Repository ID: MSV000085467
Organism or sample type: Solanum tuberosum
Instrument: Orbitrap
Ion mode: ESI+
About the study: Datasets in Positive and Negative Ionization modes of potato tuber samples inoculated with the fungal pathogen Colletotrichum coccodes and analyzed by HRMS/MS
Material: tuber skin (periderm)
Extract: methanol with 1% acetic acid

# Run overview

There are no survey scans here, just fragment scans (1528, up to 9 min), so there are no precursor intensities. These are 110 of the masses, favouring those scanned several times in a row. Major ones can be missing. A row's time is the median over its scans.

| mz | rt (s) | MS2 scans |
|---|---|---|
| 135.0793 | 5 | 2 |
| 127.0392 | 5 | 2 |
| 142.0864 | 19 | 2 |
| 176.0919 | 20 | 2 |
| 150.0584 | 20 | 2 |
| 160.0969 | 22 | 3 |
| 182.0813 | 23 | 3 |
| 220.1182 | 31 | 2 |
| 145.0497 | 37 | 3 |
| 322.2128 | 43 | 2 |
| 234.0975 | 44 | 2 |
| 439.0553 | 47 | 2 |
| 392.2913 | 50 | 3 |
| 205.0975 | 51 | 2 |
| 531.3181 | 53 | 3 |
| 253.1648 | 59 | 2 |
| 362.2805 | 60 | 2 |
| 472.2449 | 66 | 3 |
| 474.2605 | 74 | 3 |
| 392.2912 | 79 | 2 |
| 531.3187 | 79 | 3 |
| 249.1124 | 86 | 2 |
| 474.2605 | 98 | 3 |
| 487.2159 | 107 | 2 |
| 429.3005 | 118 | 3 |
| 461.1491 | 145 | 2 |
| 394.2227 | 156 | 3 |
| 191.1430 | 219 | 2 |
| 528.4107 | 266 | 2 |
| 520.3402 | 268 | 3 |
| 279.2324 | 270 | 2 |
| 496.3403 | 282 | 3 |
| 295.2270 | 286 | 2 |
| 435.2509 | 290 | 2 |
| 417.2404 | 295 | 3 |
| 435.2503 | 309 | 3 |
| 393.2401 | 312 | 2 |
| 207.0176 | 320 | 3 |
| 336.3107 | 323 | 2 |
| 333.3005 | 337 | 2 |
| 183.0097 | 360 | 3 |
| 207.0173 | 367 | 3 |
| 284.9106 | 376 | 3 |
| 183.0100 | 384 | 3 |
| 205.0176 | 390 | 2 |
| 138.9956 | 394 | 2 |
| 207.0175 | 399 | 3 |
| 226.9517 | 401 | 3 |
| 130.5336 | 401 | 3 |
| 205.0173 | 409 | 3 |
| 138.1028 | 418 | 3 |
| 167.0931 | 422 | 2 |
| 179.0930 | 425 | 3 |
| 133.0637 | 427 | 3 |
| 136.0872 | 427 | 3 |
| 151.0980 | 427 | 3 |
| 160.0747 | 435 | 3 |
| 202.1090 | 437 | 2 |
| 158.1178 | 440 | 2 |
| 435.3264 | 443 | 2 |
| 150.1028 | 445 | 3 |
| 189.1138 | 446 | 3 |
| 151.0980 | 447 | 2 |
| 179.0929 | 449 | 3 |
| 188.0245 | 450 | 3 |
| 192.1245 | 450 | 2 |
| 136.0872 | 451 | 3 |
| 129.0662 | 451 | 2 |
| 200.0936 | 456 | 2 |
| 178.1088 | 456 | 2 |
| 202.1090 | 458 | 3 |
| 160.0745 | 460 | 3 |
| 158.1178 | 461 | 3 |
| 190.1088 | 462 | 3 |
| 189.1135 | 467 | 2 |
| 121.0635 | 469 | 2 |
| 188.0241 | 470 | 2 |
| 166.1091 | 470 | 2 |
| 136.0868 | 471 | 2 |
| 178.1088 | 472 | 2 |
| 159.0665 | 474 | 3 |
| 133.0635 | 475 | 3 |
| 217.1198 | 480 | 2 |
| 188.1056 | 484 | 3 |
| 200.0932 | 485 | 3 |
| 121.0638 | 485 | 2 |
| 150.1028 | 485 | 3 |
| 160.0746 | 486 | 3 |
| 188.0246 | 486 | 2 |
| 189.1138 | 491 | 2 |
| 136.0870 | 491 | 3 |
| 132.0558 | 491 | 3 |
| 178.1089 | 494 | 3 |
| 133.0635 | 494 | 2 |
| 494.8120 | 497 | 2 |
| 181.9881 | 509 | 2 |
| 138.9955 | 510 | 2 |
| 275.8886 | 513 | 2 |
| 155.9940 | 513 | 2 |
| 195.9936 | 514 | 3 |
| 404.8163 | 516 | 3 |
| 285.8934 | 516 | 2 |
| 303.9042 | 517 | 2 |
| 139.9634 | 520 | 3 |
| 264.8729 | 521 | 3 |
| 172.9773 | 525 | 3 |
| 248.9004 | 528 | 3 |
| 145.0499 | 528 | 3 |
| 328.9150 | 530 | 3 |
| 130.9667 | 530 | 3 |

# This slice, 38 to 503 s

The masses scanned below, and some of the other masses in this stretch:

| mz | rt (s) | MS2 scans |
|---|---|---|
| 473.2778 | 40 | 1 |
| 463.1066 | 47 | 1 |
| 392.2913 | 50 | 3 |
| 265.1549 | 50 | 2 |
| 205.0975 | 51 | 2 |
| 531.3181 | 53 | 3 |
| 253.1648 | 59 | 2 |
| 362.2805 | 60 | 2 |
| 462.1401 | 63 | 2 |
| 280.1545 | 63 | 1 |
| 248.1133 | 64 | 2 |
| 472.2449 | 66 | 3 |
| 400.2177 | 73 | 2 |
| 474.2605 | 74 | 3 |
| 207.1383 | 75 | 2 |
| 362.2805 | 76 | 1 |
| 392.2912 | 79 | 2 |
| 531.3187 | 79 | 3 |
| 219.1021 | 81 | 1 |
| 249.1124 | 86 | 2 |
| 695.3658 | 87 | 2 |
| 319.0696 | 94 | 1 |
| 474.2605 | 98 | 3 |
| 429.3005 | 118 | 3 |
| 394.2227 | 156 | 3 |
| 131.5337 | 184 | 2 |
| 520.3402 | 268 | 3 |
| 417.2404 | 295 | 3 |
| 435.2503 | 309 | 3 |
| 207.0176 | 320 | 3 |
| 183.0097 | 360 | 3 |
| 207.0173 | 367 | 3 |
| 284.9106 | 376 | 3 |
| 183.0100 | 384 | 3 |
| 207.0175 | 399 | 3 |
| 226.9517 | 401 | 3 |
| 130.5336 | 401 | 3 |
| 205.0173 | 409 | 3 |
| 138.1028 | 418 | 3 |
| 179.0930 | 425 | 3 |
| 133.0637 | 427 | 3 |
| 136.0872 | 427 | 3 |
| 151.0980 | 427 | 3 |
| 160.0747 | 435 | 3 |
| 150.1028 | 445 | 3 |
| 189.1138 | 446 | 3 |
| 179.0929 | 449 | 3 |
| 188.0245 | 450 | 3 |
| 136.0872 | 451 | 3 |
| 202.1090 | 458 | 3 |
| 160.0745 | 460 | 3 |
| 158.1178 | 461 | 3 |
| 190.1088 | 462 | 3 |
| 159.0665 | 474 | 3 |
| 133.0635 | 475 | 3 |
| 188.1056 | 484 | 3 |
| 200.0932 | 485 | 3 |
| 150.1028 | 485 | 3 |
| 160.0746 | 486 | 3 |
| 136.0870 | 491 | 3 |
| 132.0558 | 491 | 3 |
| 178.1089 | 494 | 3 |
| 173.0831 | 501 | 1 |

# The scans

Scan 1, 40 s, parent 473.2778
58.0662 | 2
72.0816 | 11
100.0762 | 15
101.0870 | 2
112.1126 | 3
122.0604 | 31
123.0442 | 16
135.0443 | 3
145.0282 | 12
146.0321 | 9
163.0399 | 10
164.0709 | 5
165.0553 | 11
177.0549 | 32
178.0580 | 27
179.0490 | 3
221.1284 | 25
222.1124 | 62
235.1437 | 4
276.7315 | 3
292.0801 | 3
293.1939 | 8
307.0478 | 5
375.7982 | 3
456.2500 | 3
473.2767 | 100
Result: Small ions: 122.0604 C7H8NO+, 100.0762 C5H10NO+, 72.0816 C4H10N+. Formula candidates: C25H37N4O5+, score 0.10.

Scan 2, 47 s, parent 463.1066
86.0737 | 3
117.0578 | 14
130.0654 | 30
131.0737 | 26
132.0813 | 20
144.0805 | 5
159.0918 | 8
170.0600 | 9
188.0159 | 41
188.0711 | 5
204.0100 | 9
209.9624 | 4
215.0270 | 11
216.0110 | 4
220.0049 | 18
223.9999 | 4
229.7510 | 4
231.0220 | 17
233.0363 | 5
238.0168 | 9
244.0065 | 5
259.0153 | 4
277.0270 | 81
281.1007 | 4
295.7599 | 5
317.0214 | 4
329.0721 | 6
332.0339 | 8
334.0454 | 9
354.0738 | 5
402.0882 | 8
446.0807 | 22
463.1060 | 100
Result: Neutral losses: NH3 to 446.0807. Small ions: 159.0918 C10H11N2+, 144.0805 C10H10N+, 132.0813 C9H10N+, 130.0654 C9H8N+. Formula candidates: C14H19N6O12+, score 0.34.

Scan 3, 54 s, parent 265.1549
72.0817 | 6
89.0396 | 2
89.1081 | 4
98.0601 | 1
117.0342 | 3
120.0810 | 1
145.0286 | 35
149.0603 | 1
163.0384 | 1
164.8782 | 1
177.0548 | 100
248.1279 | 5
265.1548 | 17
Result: C14H20N2O3, seen as [M+H]+. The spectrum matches Feruloylputrescine, COc1cc(C=CC(=O)NCCCCN)ccc1O (MSI level 2).
Peak formulas, by exact mass:
265.1548: C14H21N2O3+ precursor
248.1279: C14H18NO3+ (loss of NH3)
177.0548: C10H9O3+ feruloyl acylium
145.0286: C9H5O2+
117.0342: C8H5O+
98.0601: C5H8NO+
89.1081: C4H13N2+
72.0817: C4H10N+

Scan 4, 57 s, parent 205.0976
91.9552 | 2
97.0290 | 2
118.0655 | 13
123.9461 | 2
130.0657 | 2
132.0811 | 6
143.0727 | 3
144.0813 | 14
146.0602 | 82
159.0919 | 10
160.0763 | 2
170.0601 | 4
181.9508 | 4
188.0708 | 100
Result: Level 2: Tryptophan | C11H12N2O2 | [M+H]+ | C(N)(Cc1c[nH]c2ccccc12)C(=O)O Ambiguous: O=C(O)CNCc1c[nH]c2ccccc12 fits too.
Peak formulas, by exact mass:
188.0708: C11H10NO2+ (loss of NH3)
170.0601: C11H8NO+ (loss of H2O + NH3)
160.0763: C10H10NO+ (loss of CH3NO)
159.0919: C10H11N2+ (loss of CH2O2)
146.0602: C9H8NO+ (loss of C2H5NO)
144.0813: C10H10N+ (loss of CH3NO2)
132.0811: C9H10N+ (loss of C2H3NO2)
130.0657: C9H8N+ (loss of C2H5NO2)
118.0655: C8H8N+ (loss of C3H5NO2)

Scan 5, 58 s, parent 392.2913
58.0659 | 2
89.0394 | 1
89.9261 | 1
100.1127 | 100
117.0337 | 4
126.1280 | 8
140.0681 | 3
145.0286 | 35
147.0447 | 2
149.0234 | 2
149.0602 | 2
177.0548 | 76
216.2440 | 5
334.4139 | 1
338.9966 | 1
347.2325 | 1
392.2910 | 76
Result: Likely formula C22H37N3O3 ([M+H]+, ion C22H38N3O3+).
Structure candidates for C22H37N3O3 [M+H]+, most likely first:
COc1cc(C=CC(=O)N(CCCCN(C)C)CCCCN(C)C)ccc1O (in silico): 0.21
not listed: 0.79
Peak formulas, by exact mass:
392.2910: C22H38N3O3+ precursor
216.2440: C12H30N3+
177.0548: C10H9O3+
145.0286: C9H5O2+
126.1280: C8H16N+
100.1127: C6H14N+

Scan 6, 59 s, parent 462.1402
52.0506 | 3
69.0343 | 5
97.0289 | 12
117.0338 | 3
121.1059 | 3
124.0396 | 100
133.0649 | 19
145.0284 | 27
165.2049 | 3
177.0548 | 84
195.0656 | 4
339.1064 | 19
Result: Ion formula C22H24NO10+; adduct and structure open. Class: Cinnamic acids and derivatives.
Peak formulas, by exact mass:
177.0548: C10H9O3+
145.0284: C9H5O2+
133.0649: C9H9O+
124.0396: C6H6NO2+
97.0289: C5H5O2+
69.0343: C4H5O+

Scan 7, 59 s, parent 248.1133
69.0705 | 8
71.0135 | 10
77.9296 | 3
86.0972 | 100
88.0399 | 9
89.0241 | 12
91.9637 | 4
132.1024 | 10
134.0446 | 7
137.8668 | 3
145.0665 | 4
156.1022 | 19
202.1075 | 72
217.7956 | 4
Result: Likely formula C10H17NO6 ([M+H]+, ion C10H18NO6+).
Structure candidates for C10H17NO6 [M+H]+, most likely first:
CCC(C)C(NC(=O)CC(O)C(=O)O)C(=O)O: 0.37
not listed: 0.63
Peak formulas, by exact mass:
202.1075: C9H16NO4+ (loss of CH2O2)
156.1022: C8H14NO2+ (loss of C2H4O4)
134.0446: C4H8NO4+
132.1024: C6H14NO2+
89.0241: C3H5O3+
88.0399: C3H6NO2+
86.0972: C5H12N+
71.0135: C3H3O2+
69.0705: C5H9+

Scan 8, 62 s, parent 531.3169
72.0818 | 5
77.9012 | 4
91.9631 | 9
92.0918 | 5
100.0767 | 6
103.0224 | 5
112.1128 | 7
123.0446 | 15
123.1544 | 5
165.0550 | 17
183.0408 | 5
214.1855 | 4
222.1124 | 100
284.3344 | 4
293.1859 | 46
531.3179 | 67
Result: [M+H]+, C28H42N4O6, O=C(CCc1ccc(O)c(O)c1)NCCCNCCCCNCCCNC(=O)CCc1ccc(O)c(O)c1, Kukoamine A [level 2] Ambiguous: Kukoamine B (NCCCN(CCCCNCCCNC(=O)CCc1ccc(O)c(O)c1)C(=O)CCc1ccc(O)c(O)c1) fits too.
Peak formulas, by exact mass:
531.3179: C28H43N4O6+ precursor
293.1859: C16H25N2O3+
222.1124: C12H16NO3+
165.0550: C9H9O3+
123.0446: C7H7O2+
112.1128: C7H14N+
100.0767: C5H10NO+
72.0818: C4H10N+

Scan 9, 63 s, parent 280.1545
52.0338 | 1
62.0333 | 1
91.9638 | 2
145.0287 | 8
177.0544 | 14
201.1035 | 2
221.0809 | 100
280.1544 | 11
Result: Likely Feruloylcholine, COc1cc(C=CC(=O)OCC[N+](C)(C)C)ccc1O (C15H22NO4, [M]+). Class: Cinnamic acids and derivatives.
Structure candidates for C15H22NO4 [M]+, most likely first:
Feruloylcholine, COc1cc(C=CC(=O)OCC[N+](C)(C)C)ccc1O: 0.75
COc1ccc(C=CC(=O)OCC[N+](C)(C)C)cc1O: 0.05
not listed: 0.20
Peak formulas, by exact mass:
280.1544: C15H22NO4+ precursor
221.0809: C12H13O4+ (loss of C3H9N)
177.0544: C10H9O3+ feruloyl acylium
145.0287: C9H5O2+

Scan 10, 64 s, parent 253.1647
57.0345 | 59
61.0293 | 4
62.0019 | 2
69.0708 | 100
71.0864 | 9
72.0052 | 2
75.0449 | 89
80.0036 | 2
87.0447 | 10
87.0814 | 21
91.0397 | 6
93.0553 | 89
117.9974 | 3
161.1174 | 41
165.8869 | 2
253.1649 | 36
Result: Likely formula C11H24O6 ([M+H]+, ion C11H25O6+).
Structure candidates for C11H24O6 [M+H]+, most likely first:
CC(C)(COCC(O)CO)COCC(O)CO: 0.18
3-[5-(2,3-dihydroxypropoxy)pentoxy]propane-1,2-diol, OCC(O)COCCCCCOCC(O)CO: 0.13
3-[2-(2,3-dihydroxypropoxymethyl)butoxy]propane-1,2-diol, CCC(COCC(O)CO)COCC(O)CO: 0.07
not listed: 0.62
Peak formulas, by exact mass:
253.1649: C11H25O6+ precursor
161.1174: C8H17O3+ (loss of C3H8O3)
93.0553: C3H9O3+
91.0397: C3H7O3+
87.0814: C5H11O+
87.0447: C4H7O2+
75.0449: C3H7O2+
71.0864: C5H11+
69.0708: C5H9+
61.0293: C2H5O2+
57.0345: C3H5O+

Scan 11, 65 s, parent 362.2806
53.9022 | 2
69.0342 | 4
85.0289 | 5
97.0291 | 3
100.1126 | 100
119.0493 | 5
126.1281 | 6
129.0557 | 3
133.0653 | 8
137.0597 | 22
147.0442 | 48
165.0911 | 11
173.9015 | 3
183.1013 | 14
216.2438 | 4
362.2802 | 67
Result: Likely formula C21H35N3O2 ([M+H]+, ion C21H36N3O2+). Class: Cinnamic acids and derivatives.
Structure candidates for C21H35N3O2 [M+H]+, most likely first:
CN(C)CCCCN(CCCCN(C)C)C(=O)C=Cc1ccc(O)cc1 (in silico): 0.23
not listed: 0.77
Peak formulas, by exact mass:
362.2802: C21H36N3O2+ precursor
216.2438: C12H30N3+
183.1013: C8H13N3O2+•
165.0911: C10H13O2+
147.0442: C9H7O2+
137.0597: C8H9O2+
133.0653: C9H9O+
126.1281: C8H16N+
119.0493: C8H7O+
100.1126: C6H14N+
85.0289: C4H5O2+

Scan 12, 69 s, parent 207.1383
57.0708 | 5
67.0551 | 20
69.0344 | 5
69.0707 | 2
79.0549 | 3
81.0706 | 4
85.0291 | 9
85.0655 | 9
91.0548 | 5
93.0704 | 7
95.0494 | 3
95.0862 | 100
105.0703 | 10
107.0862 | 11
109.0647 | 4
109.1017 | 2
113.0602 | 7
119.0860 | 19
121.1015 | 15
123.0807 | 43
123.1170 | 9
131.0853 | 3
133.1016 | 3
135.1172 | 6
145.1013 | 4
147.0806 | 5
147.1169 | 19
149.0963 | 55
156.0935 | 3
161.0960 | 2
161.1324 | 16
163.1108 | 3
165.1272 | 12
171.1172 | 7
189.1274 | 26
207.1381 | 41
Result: Ion formula C13H19O2+; adduct and structure open.
Peak formulas, by exact mass:
207.1381: C13H19O2+ precursor
189.1274: C13H17O+ (loss of H2O)
171.1172: C13H15+ (loss of 2 H2O)
165.1272: C11H17O+ (loss of C2H2O)
161.1324: C12H17+ (loss of CH2O2)
149.0963: C10H13O+ (loss of C3H6O)
147.1169: C11H15+ (loss of C2H4O2)
147.0806: C10H11O+ (loss of C3H8O)
135.1172: C10H15+ (loss of C3H4O2)
123.1170: C9H15+ (loss of C4H4O2)
123.0807: C8H11O+ (loss of C5H8O)
121.1015: C9H13+ (loss of C4H6O2)
119.0860: C9H11+ (loss of C4H8O2)
113.0602: C6H9O2+ (loss of C7H10)
109.0647: C7H9O+ (loss of C6H10O)
107.0862: C8H11+
105.0703: C8H9+
95.0862: C7H11+
93.0704: C7H9+
91.0548: C7H7+
85.0655: C5H9O+
85.0291: C4H5O2+
81.0706: C6H9+
69.0344: C4H5O+
67.0551: C5H7+
57.0708: C4H9+

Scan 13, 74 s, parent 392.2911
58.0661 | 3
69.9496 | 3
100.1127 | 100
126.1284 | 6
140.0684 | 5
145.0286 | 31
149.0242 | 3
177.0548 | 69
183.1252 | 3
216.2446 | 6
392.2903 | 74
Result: Likely formula C22H37N3O3 ([M+H]+, ion C22H38N3O3+).
Structure candidates for C22H37N3O3 [M+H]+, most likely first:
COc1cc(C=CC(=O)N(CCCCN(C)C)CCCCN(C)C)ccc1O (in silico): 0.21
not listed: 0.79
Peak formulas, by exact mass:
392.2903: C22H38N3O3+ precursor
216.2446: C12H30N3+
177.0548: C10H9O3+
145.0286: C9H5O2+
126.1284: C8H16N+
100.1127: C6H14N+

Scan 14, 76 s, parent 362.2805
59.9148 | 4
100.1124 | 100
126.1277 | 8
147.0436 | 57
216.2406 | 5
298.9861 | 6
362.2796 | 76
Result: Likely formula C21H35N3O2 ([M+H]+, ion C21H36N3O2+). Class: Cinnamic acids and derivatives.
Structure candidates for C21H35N3O2 [M+H]+, most likely first:
CN(C)CCCCN(CCCCN(C)C)C(=O)C=Cc1ccc(O)cc1 (in silico): 0.23
not listed: 0.77
Peak formulas, by exact mass:
362.2796: C21H36N3O2+ precursor
147.0436: C9H7O2+
126.1277: C8H16N+
100.1124: C6H14N+

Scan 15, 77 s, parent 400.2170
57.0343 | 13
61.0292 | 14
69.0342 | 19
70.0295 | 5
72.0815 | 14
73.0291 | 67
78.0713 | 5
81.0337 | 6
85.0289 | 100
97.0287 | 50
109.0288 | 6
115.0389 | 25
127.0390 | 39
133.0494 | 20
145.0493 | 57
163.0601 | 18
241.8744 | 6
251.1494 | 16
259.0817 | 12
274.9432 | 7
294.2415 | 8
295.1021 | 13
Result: Likely formula C16H30O10 ([M+NH4]+, ion C16H34NO10+). Class: Fatty Acyls.
Structure candidates for C16H30O10 [M+NH4]+, most likely first:
CC(C)CCOC1OC(COC2OCC(O)C(O)C2O)C(O)C(O)C1O: 0.10
CCCCCOC1OC(COC2OCC(O)C(O)C2O)C(O)C(O)C1O (in silico): 0.08
not listed: 0.82
Peak formulas, by exact mass:
251.1494: C11H23O6+
163.0601: C6H11O5+
145.0493: C6H9O4+
133.0494: C5H9O4+
127.0390: C6H7O3+
115.0389: C5H7O3+
109.0288: C6H5O2+
97.0287: C5H5O2+
85.0289: C4H5O2+
81.0337: C5H5O+
73.0291: C3H5O2+
69.0342: C4H5O+
61.0292: C2H5O2+
57.0343: C3H5O+

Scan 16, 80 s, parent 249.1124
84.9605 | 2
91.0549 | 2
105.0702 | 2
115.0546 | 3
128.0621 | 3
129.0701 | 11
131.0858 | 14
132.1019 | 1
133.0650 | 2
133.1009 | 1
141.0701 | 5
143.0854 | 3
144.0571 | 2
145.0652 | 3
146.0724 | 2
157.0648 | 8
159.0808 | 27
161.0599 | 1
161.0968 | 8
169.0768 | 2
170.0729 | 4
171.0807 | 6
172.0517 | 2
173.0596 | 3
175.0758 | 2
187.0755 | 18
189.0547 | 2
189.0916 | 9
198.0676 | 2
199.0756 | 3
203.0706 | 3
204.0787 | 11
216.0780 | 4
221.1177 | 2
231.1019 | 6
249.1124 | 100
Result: Ion formula C14H17O4+; adduct and structure open.
Peak formulas, by exact mass:
249.1124: C14H17O4+ precursor
231.1019: C14H15O3+ (loss of H2O)
221.1177: C13H17O3+ (loss of CO)
216.0780: C13H12O3+•
204.0787: C12H12O3+•
203.0706: C12H11O3+ (loss of C2H6O)
199.0756: C13H11O2+
189.0916: C12H13O2+ (loss of C2H4O2)
189.0547: C11H9O3+ (loss of C3H8O)
187.0755: C12H11O2+ (loss of C2H6O2)
175.0758: C11H11O2+ (loss of C3H6O2)
173.0596: C11H9O2+ (loss of C3H8O2)
171.0807: C12H11O+ (loss of C2H6O3)
170.0729: C12H10O+•
161.0968: C11H13O+ (loss of C3H4O3)
161.0599: C10H9O2+ (loss of C4H8O2)
159.0808: C11H11O+ (loss of C3H6O3)
157.0648: C11H9O+ (loss of C3H8O3)
145.0652: C10H9O+
143.0854: C11H11+
141.0701: C11H9+
133.1009: C10H13+
133.0650: C9H9O+
131.0858: C10H11+
129.0701: C10H9+
115.0546: C9H7+
105.0702: C8H9+
91.0549: C7H7+

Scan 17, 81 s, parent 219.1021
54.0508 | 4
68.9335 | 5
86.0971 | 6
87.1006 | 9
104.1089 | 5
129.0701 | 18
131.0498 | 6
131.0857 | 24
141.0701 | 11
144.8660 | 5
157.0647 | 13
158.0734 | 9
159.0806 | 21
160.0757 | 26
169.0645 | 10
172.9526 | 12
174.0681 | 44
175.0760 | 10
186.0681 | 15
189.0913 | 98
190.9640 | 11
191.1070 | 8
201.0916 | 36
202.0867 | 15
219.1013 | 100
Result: Ion formula C13H15O3+; adduct and structure open.
Peak formulas, by exact mass:
219.1013: C13H15O3+ precursor
201.0916: C13H13O2+ (loss of H2O)
191.1070: C12H15O2+ (loss of CO)
189.0913: C12H13O2+ (loss of CH2O)
186.0681: C12H10O2+•
175.0760: C11H11O2+ (loss of C2H4O)
174.0681: C11H10O2+•
169.0645: C12H9O+
159.0806: C11H11O+ (loss of C2H4O2)
157.0647: C11H9O+ (loss of C2H6O2)
141.0701: C11H9+ (loss of C2H6O3)
131.0857: C10H11+ (loss of C3H4O3)
131.0498: C9H7O+ (loss of C4H8O2)
129.0701: C10H9+ (loss of C3H6O3)

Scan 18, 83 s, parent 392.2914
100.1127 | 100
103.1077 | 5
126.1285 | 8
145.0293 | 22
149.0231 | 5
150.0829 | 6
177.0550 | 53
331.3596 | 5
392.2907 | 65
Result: Likely formula C22H37N3O3 ([M+H]+, ion C22H38N3O3+).
Structure candidates for C22H37N3O3 [M+H]+, most likely first:
COc1cc(C=CC(=O)N(CCCCN(C)C)CCCCN(C)C)ccc1O (in silico): 0.21
not listed: 0.79
Peak formulas, by exact mass:
392.2907: C22H38N3O3+ precursor
177.0550: C10H9O3+
149.0231: C8H5O3+
145.0293: C9H5O2+
126.1285: C8H16N+
100.1127: C6H14N+

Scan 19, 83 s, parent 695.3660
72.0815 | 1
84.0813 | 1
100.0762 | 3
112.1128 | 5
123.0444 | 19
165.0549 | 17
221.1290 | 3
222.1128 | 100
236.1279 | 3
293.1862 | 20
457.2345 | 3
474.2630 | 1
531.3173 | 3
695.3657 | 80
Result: Likely formula C37H50N4O9 ([M+H]+, ion C37H51N4O9+). Class: Phenols.
Structure candidates for C37H50N4O9 [M+H]+, most likely first:
NCCCN(CCCCN(CCCNC(=O)CCc1ccc(O)c(O)c1)C(=O)CCc1ccc(O)c(O)c1)C(=O)CCc1ccc(O)c(O)c1: 0.20
O=C(CCc1ccc(O)c(O)c1)NCCCNCCCCN(CCCNC(=O)CCc1ccc(O)c(O)c1)C(=O)CCc1ccc(O)c(O)c1 (in silico): 0.15
not listed: 0.65
Peak formulas, by exact mass:
695.3657: C37H51N4O9+ precursor
293.1862: C16H25N2O3+
222.1128: C12H16NO3+
165.0549: C9H9O3+
123.0444: C7H7O2+
112.1128: C7H14N+

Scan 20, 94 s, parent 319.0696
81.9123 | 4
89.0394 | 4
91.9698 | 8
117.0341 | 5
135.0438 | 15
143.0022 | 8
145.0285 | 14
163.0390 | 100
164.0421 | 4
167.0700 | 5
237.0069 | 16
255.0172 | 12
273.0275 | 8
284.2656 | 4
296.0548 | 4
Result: Formula candidates: C11H16N2O7P+, score 0.59; C9H19O10S+, score 0.38. Top candidate: [M+H]+ of C11H15N2O7P. If C11H16N2O7P+: fragment formulas: 273.0275 C9H10N2O6P+, 255.0172 C9H8N2O5P+, 237.0069 C9H6N2O4P+, 167.0700 C9H11O3+, 163.0390 C9H7O3+, 145.0285 C9H5O2+, 135.0438 C8H7O2+, 117.0341 C8H5O+, 89.0394 C7H5+.

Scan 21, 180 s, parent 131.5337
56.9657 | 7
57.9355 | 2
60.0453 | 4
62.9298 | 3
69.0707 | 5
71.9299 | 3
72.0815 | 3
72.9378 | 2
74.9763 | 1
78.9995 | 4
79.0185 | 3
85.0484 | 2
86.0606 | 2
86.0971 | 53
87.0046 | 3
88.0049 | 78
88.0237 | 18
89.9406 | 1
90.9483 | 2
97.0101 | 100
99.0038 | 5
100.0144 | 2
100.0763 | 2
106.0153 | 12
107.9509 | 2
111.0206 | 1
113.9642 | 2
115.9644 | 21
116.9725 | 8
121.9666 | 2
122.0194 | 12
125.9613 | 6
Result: Unassigned.

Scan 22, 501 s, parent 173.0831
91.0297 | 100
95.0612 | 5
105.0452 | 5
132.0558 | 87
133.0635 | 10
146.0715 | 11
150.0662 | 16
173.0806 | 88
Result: Neutral losses: HCN to 146.0715. Formula candidates: C9H9N4+, score 0.61. Top candidate: [M+H]+ of C9H8N4. If C9H9N4+: assigned product ions: 146.0715 C8H8N3+, 132.0558 C7H6N3+, 105.0452 C6H5N2+, 95.0612 C5H7N2+, 91.0297 C5H3N2+.

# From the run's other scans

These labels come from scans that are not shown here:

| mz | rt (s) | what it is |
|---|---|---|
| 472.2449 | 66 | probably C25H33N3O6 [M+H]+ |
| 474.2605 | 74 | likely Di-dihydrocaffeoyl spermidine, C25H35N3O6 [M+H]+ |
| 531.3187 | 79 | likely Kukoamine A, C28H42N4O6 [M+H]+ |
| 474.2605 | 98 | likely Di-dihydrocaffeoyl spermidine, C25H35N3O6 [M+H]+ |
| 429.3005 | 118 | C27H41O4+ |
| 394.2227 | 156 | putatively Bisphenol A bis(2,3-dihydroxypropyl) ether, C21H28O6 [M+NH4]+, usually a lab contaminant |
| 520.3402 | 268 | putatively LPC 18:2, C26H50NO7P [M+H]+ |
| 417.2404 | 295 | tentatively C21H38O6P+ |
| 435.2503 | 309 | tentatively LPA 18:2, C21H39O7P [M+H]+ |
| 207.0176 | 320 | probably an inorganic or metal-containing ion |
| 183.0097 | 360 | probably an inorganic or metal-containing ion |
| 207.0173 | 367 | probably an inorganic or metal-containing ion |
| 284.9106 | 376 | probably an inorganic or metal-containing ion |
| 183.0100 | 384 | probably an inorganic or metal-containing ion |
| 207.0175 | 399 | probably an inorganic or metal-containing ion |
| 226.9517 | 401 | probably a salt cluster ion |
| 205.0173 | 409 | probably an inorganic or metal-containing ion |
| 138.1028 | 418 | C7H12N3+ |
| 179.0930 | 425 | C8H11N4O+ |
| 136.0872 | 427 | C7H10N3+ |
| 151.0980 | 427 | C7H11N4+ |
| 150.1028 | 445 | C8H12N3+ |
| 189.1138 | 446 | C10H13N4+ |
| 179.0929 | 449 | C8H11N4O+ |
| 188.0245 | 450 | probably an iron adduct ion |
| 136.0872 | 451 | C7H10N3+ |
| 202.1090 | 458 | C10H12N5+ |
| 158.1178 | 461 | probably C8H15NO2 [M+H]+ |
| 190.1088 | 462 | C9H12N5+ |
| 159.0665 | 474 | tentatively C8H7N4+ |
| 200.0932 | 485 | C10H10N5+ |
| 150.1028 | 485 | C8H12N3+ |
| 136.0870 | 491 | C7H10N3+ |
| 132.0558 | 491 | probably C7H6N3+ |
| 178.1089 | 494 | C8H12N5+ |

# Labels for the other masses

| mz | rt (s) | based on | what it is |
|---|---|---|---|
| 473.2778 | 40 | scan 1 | unlabelled |
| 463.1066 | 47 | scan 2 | unlabelled |
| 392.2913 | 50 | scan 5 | probably C22H37N3O3 [M+H]+ |
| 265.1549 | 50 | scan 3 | putatively Feruloylputrescine, C14H20N2O3 [M+H]+ |
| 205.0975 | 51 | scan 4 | putatively Tryptophan or an isomer, C11H12N2O2 [M+H]+ |
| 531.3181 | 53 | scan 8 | putatively Kukoamine A or an isomer, C28H42N4O6 [M+H]+ |
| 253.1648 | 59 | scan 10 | probably C11H24O6 [M+H]+ |
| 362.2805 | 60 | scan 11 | probably C21H35N3O2 [M+H]+ |
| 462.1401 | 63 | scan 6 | C22H24NO10+ |
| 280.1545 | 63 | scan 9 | likely Feruloylcholine, C15H22NO4 [M]+ |
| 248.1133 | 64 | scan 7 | probably C10H17NO6 [M+H]+ |
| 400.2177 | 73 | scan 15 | probably C16H30O10 [M+NH4]+ |
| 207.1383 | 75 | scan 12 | C13H19O2+ |
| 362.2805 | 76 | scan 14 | probably C21H35N3O2 [M+H]+ |
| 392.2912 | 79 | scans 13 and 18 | probably C22H37N3O3 [M+H]+ |
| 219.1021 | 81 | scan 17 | C13H15O3+ |
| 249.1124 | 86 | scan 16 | C14H17O4+ |
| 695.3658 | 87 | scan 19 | probably C37H50N4O9 [M+H]+ |
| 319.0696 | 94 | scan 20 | unlabelled |
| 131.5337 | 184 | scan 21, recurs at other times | unlabelled (perhaps background, or a peak's tail) |
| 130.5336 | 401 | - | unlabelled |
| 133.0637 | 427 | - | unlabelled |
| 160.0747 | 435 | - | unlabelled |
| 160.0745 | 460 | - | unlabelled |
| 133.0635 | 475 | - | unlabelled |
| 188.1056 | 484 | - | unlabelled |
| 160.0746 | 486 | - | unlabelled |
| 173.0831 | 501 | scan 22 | unlabelled |